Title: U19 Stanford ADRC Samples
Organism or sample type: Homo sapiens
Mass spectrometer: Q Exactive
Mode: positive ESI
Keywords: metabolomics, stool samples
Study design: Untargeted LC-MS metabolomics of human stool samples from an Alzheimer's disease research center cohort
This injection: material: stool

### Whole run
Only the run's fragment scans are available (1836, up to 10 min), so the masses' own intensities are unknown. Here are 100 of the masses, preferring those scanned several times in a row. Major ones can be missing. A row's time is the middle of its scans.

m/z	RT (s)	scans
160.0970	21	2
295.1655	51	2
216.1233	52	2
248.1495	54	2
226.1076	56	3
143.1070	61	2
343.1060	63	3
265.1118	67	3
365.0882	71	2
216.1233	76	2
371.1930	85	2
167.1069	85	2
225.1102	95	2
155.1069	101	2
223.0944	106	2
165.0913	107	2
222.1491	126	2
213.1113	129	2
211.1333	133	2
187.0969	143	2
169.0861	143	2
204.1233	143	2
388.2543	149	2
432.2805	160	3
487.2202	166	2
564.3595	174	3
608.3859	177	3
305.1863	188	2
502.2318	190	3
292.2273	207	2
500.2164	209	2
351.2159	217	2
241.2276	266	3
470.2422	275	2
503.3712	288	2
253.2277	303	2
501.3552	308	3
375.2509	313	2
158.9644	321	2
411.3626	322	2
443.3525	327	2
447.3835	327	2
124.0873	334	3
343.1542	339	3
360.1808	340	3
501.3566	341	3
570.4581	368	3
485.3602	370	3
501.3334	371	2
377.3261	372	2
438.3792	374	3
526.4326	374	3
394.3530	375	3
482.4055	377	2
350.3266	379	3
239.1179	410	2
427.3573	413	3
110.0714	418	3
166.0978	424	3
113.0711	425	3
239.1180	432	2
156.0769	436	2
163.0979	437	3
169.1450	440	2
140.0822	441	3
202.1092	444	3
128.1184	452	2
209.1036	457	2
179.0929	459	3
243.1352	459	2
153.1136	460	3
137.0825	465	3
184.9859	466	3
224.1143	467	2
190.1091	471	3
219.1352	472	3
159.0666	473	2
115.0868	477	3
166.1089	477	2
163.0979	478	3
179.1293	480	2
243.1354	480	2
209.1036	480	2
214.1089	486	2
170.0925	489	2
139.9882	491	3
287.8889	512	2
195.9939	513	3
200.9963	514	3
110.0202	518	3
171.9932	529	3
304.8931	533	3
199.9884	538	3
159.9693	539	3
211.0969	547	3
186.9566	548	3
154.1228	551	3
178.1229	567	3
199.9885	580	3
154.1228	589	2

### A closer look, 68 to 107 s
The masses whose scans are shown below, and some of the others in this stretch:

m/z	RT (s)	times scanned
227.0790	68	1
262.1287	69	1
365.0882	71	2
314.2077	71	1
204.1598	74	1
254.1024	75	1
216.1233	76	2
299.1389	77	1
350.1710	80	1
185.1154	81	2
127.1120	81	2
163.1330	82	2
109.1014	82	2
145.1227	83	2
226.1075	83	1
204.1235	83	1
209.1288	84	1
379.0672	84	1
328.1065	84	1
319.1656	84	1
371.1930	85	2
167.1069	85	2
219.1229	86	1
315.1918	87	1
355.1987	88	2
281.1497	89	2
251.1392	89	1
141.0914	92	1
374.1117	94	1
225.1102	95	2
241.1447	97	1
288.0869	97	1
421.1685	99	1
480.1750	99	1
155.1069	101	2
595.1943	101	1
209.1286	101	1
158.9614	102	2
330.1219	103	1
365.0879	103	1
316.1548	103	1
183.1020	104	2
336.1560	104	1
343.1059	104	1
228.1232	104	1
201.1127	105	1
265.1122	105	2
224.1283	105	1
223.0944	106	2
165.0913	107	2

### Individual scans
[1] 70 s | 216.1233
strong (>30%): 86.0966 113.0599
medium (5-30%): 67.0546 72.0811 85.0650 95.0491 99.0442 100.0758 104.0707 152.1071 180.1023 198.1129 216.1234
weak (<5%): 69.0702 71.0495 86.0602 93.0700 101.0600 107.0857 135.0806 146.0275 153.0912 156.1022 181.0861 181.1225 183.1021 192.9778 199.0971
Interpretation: The ion is C10H18NO4+. Confidence 1.00.
Peak formulas, by exact mass: 67.0546 C5H7+; 69.0702 C5H9+; 72.0811 C4H10N+; 85.0650 C5H9O+; 86.0966 C5H12N+; 95.0491 C6H7O+; 99.0442 C5H7O2+; 100.0758 C5H10NO+; 104.0707 C4H10NO2+; 113.0599 C6H9O2+; 152.1071 C9H14NO+ (loss of CH2O2 + H2O); 153.0912 C9H13O2+ (loss of CH5NO2); 156.1022 C8H14NO2+ (loss of C2H4O2); 180.1023 C10H14NO2+ (loss of 2 H2O); 198.1129 C10H16NO3+ (loss of H2O); 216.1234 C10H18NO4+ precursor

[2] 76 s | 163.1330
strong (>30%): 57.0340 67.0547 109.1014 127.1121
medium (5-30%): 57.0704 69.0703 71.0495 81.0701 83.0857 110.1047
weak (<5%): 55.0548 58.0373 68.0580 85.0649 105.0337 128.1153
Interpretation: Likely formula C8H18O3 ([M+H]+, ion C8H19O3+). Confidence 0.99.
Peak formulas, by exact mass: 55.0548 C4H7+; 57.0340 C3H5O+; 57.0704 C4H9+; 67.0547 C5H7+; 69.0703 C5H9+; 71.0495 C4H7O+; 81.0701 C6H9+; 83.0857 C6H11+; 85.0649 C5H9O+; 109.1014 C8H13+ (loss of 3 H2O); 127.1121 C8H15O+ (loss of 2 H2O)

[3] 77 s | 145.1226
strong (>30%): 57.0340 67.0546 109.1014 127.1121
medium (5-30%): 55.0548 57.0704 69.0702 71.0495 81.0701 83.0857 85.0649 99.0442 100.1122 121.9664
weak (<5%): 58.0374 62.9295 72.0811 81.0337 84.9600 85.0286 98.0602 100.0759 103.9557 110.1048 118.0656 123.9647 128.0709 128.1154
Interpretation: Comes out with scan 2, and the two masses fit one molecule, C8H18O3, as [M+H]+ there and [M+H-H2O]+ here. The ion is then C8H17O2+.
Peak formulas, by exact mass: 55.0548 C4H7+ (loss of C4H10O2); 57.0340 C3H5O+ (loss of C5H12O); 57.0704 C4H9+ (loss of C4H8O2); 67.0546 C5H7+; 69.0702 C5H9+ (loss of C3H8O2); 71.0495 C4H7O+ (loss of C4H10O); 81.0701 C6H9+; 83.0857 C6H11+ (loss of C2H6O2); 85.0649 C5H9O+ (loss of C3H8O); 109.1014 C8H13+ (loss of 2 H2O); 127.1121 C8H15O+ (loss of H2O)

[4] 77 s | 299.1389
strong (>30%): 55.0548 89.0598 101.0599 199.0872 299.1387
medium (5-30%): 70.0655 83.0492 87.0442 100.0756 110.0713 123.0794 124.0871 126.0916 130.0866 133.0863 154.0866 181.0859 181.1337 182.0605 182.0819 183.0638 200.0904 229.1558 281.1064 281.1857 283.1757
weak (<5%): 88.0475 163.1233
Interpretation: By mass alone: 163.1233 C10H15N2+, 154.0866 C8H12NO2+, 133.0863 C6H13O3+, 130.0866 C6H12NO2+, 126.0916 C7H12NO+, 124.0871 C6H10N3+, 110.0713 C5H8N3+, 101.0599 C5H9O2+, 100.0756 C5H10NO+, 89.0598 C4H9O2+, 87.0442 C4H7O2+, 83.0492 C5H7O+, 70.0655 C4H8N+, 55.0548 C4H7+. Possible markers: 133.0863 (polyethylene glycol unit), 110.0713 (histidine immonium), 89.0598 (polyethylene glycol unit). No confident formula. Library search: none.

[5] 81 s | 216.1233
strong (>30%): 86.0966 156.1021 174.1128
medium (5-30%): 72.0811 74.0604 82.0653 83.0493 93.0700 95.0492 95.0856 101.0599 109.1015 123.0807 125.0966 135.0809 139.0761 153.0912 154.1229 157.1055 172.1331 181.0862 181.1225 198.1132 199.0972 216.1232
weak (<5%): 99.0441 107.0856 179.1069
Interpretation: The ion is C10H18NO4+. Confidence 1.00.
Peak formulas, by exact mass: 72.0811 C4H10N+; 74.0604 C3H8NO+; 82.0653 C5H8N+; 83.0493 C5H7O+; 86.0966 C5H12N+; 93.0700 C7H9+; 95.0492 C6H7O+; 95.0856 C7H11+; 99.0441 C5H7O2+; 101.0599 C5H9O2+; 107.0856 C8H11+; 109.1015 C8H13+; 123.0807 C8H11O+ (loss of C2H7NO3); 125.0966 C8H13O+ (loss of C2H5NO3); 135.0809 C9H11O+; 139.0761 C8H11O2+ (loss of C2H7NO2); 153.0912 C9H13O2+ (loss of CH5NO2); 154.1229 C9H16NO+ (loss of CH2O3); 156.1021 C8H14NO2+ (loss of C2H4O2); 172.1331 C9H18NO2+ (loss of CO2); 174.1128 C8H16NO3+ (loss of C2H2O); 181.0862 C10H13O3+ (loss of H2O + NH3); 198.1132 C10H16NO3+ (loss of H2O); 199.0972 C10H15O4+ (loss of NH3); 216.1232 C10H18NO4+ precursor

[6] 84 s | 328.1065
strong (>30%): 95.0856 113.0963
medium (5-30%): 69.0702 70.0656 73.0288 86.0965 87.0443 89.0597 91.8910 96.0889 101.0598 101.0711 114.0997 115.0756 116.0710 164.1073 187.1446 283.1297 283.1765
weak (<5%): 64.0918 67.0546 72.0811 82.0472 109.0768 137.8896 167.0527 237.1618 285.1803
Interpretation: By mass alone: 164.1073 C10H14NO+, 116.0710 C5H10NO2+, 115.0756 C6H11O2+, 113.0963 C7H13O+, 101.0711 C4H9N2O+, 101.0598 C5H9O2+, 95.0856 C7H11+, 89.0597 C4H9O2+, 87.0443 C4H7O2+, 86.0965 C5H12N+, 73.0288 C3H5O2+, 70.0656 C4H8N+, 69.0702 C5H9+. No confident formula. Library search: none.

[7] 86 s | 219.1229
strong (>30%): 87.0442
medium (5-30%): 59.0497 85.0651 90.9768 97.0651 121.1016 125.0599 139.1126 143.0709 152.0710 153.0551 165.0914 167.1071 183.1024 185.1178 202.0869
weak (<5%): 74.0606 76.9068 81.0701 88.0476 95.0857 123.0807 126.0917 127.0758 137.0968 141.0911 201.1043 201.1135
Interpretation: The ion is C10H19O5+. Confidence 0.99.
Peak formulas, by exact mass: 59.0497 C3H7O+; 85.0651 C5H9O+; 87.0442 C4H7O2+; 95.0857 C7H11+; 97.0651 C6H9O+; 121.1016 C9H13+; 125.0599 C7H9O2+; 137.0968 C9H13O+; 139.1126 C9H15O+ (loss of CH4O4); 143.0709 C7H11O3+ (loss of C3H8O2); 153.0551 C8H9O3+; 165.0914 C10H13O2+ (loss of 3 H2O); 183.1024 C10H15O3+ (loss of 2 H2O)

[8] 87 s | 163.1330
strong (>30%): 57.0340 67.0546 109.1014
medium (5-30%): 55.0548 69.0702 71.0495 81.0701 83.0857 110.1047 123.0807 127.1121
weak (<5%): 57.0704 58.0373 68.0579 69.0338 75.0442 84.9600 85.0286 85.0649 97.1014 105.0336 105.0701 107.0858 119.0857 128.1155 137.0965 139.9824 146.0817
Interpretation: Likely formula C8H18O3 ([M+H]+, ion C8H19O3+). Confidence 0.97.
Peak formulas, by exact mass: 55.0548 C4H7+; 57.0340 C3H5O+; 67.0546 C5H7+; 69.0702 C5H9+; 71.0495 C4H7O+; 81.0701 C6H9+; 83.0857 C6H11+; 109.1014 C8H13+ (loss of 3 H2O); 127.1121 C8H15O+ (loss of 2 H2O)

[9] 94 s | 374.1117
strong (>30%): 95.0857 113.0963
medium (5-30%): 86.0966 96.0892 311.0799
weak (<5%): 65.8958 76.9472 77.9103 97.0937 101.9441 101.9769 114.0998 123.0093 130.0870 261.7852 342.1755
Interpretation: By mass alone: 113.0963 C7H13O+, 95.0857 C7H11+, 86.0966 C5H12N+. Tentative formulas, best first: C12H24NO10S+, score 0.21. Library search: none.

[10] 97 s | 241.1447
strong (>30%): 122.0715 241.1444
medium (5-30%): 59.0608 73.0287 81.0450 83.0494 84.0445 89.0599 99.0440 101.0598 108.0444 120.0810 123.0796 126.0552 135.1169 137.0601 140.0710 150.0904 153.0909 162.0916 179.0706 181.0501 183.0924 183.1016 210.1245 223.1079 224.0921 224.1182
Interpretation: Ion formula probably C14H17N4+. A better scan would help confirm this.

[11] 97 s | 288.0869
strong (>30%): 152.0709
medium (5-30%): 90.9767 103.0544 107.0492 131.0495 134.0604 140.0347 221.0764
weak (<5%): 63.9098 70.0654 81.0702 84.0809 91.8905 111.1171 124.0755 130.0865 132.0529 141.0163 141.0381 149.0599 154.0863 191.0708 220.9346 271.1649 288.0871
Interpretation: Likely formula C15H13NO5 ([M+H]+, ion C15H14NO5+). Confidence 0.74.
Ranked candidates for C15H13NO5 [M+H]+: O=C(OC(Cc1ccccc1)C(=O)O)c1cccnc1O (in silico): 0.19; something else: 0.81
Peak formulas, by exact mass: 103.0544 C8H7+; 107.0492 C7H7O+; 131.0495 C9H7O+; 134.0604 C8H8NO+; 140.0347 C6H6NO3+; 149.0599 C9H9O2+; 152.0709 C8H10NO2+; 288.0871 C15H14NO5+ precursor

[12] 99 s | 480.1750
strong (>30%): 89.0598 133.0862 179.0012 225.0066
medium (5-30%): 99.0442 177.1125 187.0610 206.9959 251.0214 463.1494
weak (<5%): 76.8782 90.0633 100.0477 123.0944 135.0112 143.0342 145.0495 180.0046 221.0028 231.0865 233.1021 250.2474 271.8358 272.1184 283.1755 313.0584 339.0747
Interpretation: Tentatively O=C(O)CC(C(=O)OCCOCCOCCOCCOCCOCCO)S(=O)(=O)O or a related isomer (C16H30O13S, [M+NH4]+). Confidence 0.50.
Ranked candidates for C16H30O13S [M+NH4]+: O=C(O)CC(C(=O)OCCOCCOCCOCCOCCOCCO)S(=O)(=O)O: 0.30; something else: 0.70
Peak formulas, by exact mass: 89.0598 C4H9O2+; 99.0442 C5H7O2+; 133.0862 C6H13O3+; 143.0342 C6H7O4+; 145.0495 C6H9O4+; 177.1125 C8H17O4+; 179.0012 C5H7O5S+; 187.0610 C8H11O5+; 206.9959 C6H7O6S+; 225.0066 C6H9O7S+; 233.1021 C10H17O6+; 283.1755 C12H27O7+; 463.1494 C16H31O13S+ (loss of NH3)

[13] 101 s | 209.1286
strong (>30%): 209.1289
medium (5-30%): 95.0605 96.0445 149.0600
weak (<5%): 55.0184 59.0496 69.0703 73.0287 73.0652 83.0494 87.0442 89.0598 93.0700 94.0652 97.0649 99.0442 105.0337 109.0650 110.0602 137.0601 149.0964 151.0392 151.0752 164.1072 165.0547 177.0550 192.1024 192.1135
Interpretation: The ion is C11H17N2O2+. Confidence 0.96.
Peak formulas, by exact mass: 55.0184 C3H3O+; 69.0703 C5H9+; 73.0287 C3H5O2+; 73.0652 C4H9O+; 83.0494 C5H7O+; 87.0442 C4H7O2+; 93.0700 C7H9+; 94.0652 C6H8N+; 95.0605 C5H7N2+; 96.0445 C5H6NO+; 99.0442 C5H7O2+; 105.0337 C7H5O+; 109.0650 C7H9O+; 149.0600 C9H9O2+ (loss of C2H8N2); 149.0964 C10H13O+ (loss of CH4N2O); 151.0752 C9H11O2+ (loss of C2H6N2); 192.1024 C11H14NO2+ (loss of NH3); 209.1289 C11H17N2O2+ precursor

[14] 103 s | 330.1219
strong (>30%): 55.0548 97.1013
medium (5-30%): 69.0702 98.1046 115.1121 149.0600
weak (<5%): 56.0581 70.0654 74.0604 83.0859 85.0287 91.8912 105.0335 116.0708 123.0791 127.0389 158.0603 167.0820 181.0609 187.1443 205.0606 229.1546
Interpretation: Ion formula probably C14H21ClN3O4+. Confidence 0.81. Likely class: Benzene and substituted derivatives.
Peak formulas, by exact mass: 55.0548 C4H7+; 69.0702 C5H9+; 97.1013 C7H13+; 115.1121 C7H15O+; 149.0600 C9H9O2+

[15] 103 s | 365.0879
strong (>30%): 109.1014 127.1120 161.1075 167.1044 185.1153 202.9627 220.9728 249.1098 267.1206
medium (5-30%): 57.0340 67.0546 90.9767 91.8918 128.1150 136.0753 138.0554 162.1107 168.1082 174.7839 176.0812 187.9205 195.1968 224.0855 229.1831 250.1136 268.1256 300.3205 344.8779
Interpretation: Likely formula C12H22O9S ([M+Na]+, ion C12H22NaO9S+). Confidence 0.90.
Peak formulas, by exact mass: 57.0340 C3H5O+; 67.0546 C5H7+; 109.1014 C8H13+; 127.1120 C8H15O+; 167.1044 C8H16NaO2+; 185.1153 C8H18NaO3+; 202.9627 C4H4NaO6S+; 220.9728 C4H6NaO7S+; 267.1206 C12H20NaO5+ (loss of H2O4S)

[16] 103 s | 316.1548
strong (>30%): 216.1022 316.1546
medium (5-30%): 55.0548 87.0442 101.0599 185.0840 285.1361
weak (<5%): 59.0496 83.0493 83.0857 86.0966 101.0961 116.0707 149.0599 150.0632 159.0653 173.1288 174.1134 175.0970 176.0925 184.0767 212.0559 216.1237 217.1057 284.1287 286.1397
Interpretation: The ion is C18H22NO4+. Confidence 0.99.
Peak formulas, by exact mass: 55.0548 C4H7+; 59.0496 C3H7O+; 83.0493 C5H7O+; 83.0857 C6H11+; 87.0442 C4H7O2+; 101.0599 C5H9O2+; 101.0961 C6H13O+; 116.0707 C5H10NO2+; 149.0599 C9H9O2+; 175.0970 C8H15O4+; 185.0840 C12H11NO+•; 216.1022 C13H14NO2+; 216.1237 C10H18NO4+; 284.1287 C17H18NO3+ (loss of CH4O); 285.1361 C17H19NO3+•; 316.1546 C18H22NO4+ precursor

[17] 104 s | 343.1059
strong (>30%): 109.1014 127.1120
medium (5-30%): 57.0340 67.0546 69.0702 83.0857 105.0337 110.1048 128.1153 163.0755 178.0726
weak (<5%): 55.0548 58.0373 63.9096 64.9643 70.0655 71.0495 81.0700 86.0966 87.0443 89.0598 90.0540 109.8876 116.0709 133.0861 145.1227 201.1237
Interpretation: Appears at about the same time as scan 15, and together they fit one molecule, C12H22O9S, as [M+Na]+ there and [M+H]+ here. So this ion is probably C12H23O9S+.
Peak formulas, by exact mass: 57.0340 C3H5O+; 67.0546 C5H7+; 69.0702 C5H9+; 83.0857 C6H11+; 105.0337 C7H5O+; 109.1014 C8H13+; 127.1120 C8H15O+; 133.0861 C6H13O3+; 163.0755 C10H11O2+

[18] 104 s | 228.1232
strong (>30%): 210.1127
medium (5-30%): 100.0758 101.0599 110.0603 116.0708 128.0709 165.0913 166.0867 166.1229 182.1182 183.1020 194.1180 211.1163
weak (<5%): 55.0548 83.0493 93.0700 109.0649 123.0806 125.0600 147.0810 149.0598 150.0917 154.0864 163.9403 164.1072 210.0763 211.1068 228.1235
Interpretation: Likely formula C11H17NO4 ([M+H]+, ion C11H18NO4+). Confidence 0.74.
Peak formulas, by exact mass: 55.0548 C4H7+; 100.0758 C5H10NO+; 101.0599 C5H9O2+; 110.0603 C6H8NO+; 116.0708 C5H10NO2+; 123.0806 C8H11O+; 128.0709 C6H10NO2+; 147.0810 C10H11O+; 149.0598 C9H9O2+; 164.1072 C10H14NO+ (loss of CH2O2 + H2O); 165.0913 C10H13O2+ (loss of CH5NO2); 166.0867 C9H12NO2+ (loss of C2H6O2); 166.1229 C10H16NO+ (loss of CH2O3); 182.1182 C10H16NO2+ (loss of CH2O2); 183.1020 C10H15O3+ (loss of CH3NO); 210.1127 C11H16NO3+ (loss of H2O); 228.1235 C11H18NO4+ precursor

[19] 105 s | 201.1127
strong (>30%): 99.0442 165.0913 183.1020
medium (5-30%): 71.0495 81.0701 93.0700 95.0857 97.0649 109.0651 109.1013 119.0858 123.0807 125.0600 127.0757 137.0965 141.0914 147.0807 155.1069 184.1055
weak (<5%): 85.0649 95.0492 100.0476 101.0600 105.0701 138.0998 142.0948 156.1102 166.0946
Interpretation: Likely formula C10H16O4 ([M+H]+, ion C10H17O4+). Confidence 0.91.
Ranked candidates for C10H16O4 [M+H]+: 6,9-dioxo-decanoic acid, CC(=O)CCC(=O)CCCCC(=O)O: 0.31; something else: 0.69
Peak formulas, by exact mass: 71.0495 C4H7O+; 81.0701 C6H9+; 93.0700 C7H9+; 95.0492 C6H7O+; 95.0857 C7H11+; 97.0649 C6H9O+; 99.0442 C5H7O2+; 109.0651 C7H9O+ (loss of C3H8O3); 109.1013 C8H13+ (loss of C2H4O4); 119.0858 C9H11+; 123.0807 C8H11O+ (loss of C2H6O3); 125.0600 C7H9O2+ (loss of C3H8O2); 127.0757 C7H11O2+ (loss of C3H6O2); 137.0965 C9H13O+ (loss of CH2O2 + H2O); 141.0914 C8H13O2+ (loss of C2H4O2); 147.0807 C10H11O+ (loss of 3 H2O); 155.1069 C9H15O2+ (loss of CH2O2); 165.0913 C10H13O2+ (loss of 2 H2O); 183.1020 C10H15O3+ (loss of H2O)

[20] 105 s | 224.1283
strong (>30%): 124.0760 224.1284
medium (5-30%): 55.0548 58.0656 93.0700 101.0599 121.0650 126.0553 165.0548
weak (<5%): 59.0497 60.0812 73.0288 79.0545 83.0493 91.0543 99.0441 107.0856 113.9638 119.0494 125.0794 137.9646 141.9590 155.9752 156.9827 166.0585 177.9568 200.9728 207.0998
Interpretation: The ion is C12H18NO3+. Confidence 0.99.
Peak formulas, by exact mass: 55.0548 C4H7+; 58.0656 C3H8N+; 59.0497 C3H7O+; 60.0812 C3H10N+; 73.0288 C3H5O2+; 79.0545 C6H7+; 83.0493 C5H7O+; 91.0543 C7H7+; 93.0700 C7H9+; 99.0441 C5H7O2+; 101.0599 C5H9O2+; 119.0494 C8H7O+; 121.0650 C8H9O+; 124.0760 C7H10NO+; 126.0553 C6H8NO2+ (loss of C6H10O); 165.0548 C9H9O3+ (loss of C3H9N); 224.1284 C12H18NO3+ precursor

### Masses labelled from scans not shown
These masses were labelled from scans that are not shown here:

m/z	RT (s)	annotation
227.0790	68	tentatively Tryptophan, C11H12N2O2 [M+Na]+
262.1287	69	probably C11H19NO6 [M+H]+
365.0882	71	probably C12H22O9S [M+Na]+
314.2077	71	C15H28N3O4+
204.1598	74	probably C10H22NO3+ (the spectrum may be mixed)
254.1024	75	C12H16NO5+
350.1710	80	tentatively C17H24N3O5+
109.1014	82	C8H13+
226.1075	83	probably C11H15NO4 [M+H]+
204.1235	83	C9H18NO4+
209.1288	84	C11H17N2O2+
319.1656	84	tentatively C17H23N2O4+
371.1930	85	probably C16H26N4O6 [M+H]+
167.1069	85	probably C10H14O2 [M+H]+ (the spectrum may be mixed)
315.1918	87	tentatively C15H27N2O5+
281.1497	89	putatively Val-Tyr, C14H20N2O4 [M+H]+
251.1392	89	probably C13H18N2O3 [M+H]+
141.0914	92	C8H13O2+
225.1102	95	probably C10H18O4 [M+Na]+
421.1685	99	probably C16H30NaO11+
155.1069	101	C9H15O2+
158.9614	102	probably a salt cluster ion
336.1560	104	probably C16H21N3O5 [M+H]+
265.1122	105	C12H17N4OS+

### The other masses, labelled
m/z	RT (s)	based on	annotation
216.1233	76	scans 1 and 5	C10H18NO4+
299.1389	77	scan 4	unlabelled
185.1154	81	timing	probably [M+Na]+ of the molecule that gives 163.1330 (C8H18O3)
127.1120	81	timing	probably [M+H-2H2O]+ of the molecule that gives 163.1330 (C8H18O3)
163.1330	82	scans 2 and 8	probably C8H18O3 [M+H]+
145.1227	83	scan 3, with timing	probably [M+H-H2O]+ of the molecule that gives 163.1330 (C8H18O3)
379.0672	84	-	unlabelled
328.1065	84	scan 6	unlabelled
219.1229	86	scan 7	C10H19O5+
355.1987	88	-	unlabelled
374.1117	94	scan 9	unlabelled
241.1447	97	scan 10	tentatively C14H17N4+
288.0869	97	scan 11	probably C15H13NO5 [M+H]+
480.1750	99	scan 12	tentatively O=C(O)CC(C(=O)OCCOCCOCCOCCOCCOCCO)S(=O)(=O)O or an isomer, C16H30O13S [M+NH4]+, usually a lab contaminant
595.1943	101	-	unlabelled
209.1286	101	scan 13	C11H17N2O2+
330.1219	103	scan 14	tentatively C14H21ClN3O4+
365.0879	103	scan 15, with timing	probably [M+Na]+ of the molecule that gives 343.1059 (C12H22O9S)
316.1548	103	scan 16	C18H22NO4+
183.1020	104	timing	probably [M+H-H2O]+ of the molecule that gives 201.1127 (C10H16O4)
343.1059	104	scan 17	probably C12H22O9S [M+H]+
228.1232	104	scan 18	probably C11H17NO4 [M+H]+
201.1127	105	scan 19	probably C10H16O4 [M+H]+
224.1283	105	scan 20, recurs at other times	C12H18NO3+ (perhaps background, or a peak's tail)
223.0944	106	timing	probably [M+Na]+ of the molecule that gives 201.1127 (C10H16O4)
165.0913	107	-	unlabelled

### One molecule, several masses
- At 82 s, 4 masses probably come from one molecule, C8H18O3: 163.1330 [M+H]+, 185.1154 [M+Na]+, 145.1227 [M+H-H2O]+ and 127.1120 [M+H-2H2O]+.
- At 104 s, 2 masses probably come from one molecule, C12H22O9S: 343.1059 [M+H]+ and 365.0879 [M+Na]+.
- At 105 s, 3 masses probably come from one molecule, C10H16O4: 201.1127 [M+H]+, 223.0944 [M+Na]+ and 183.1020 [M+H-H2O]+.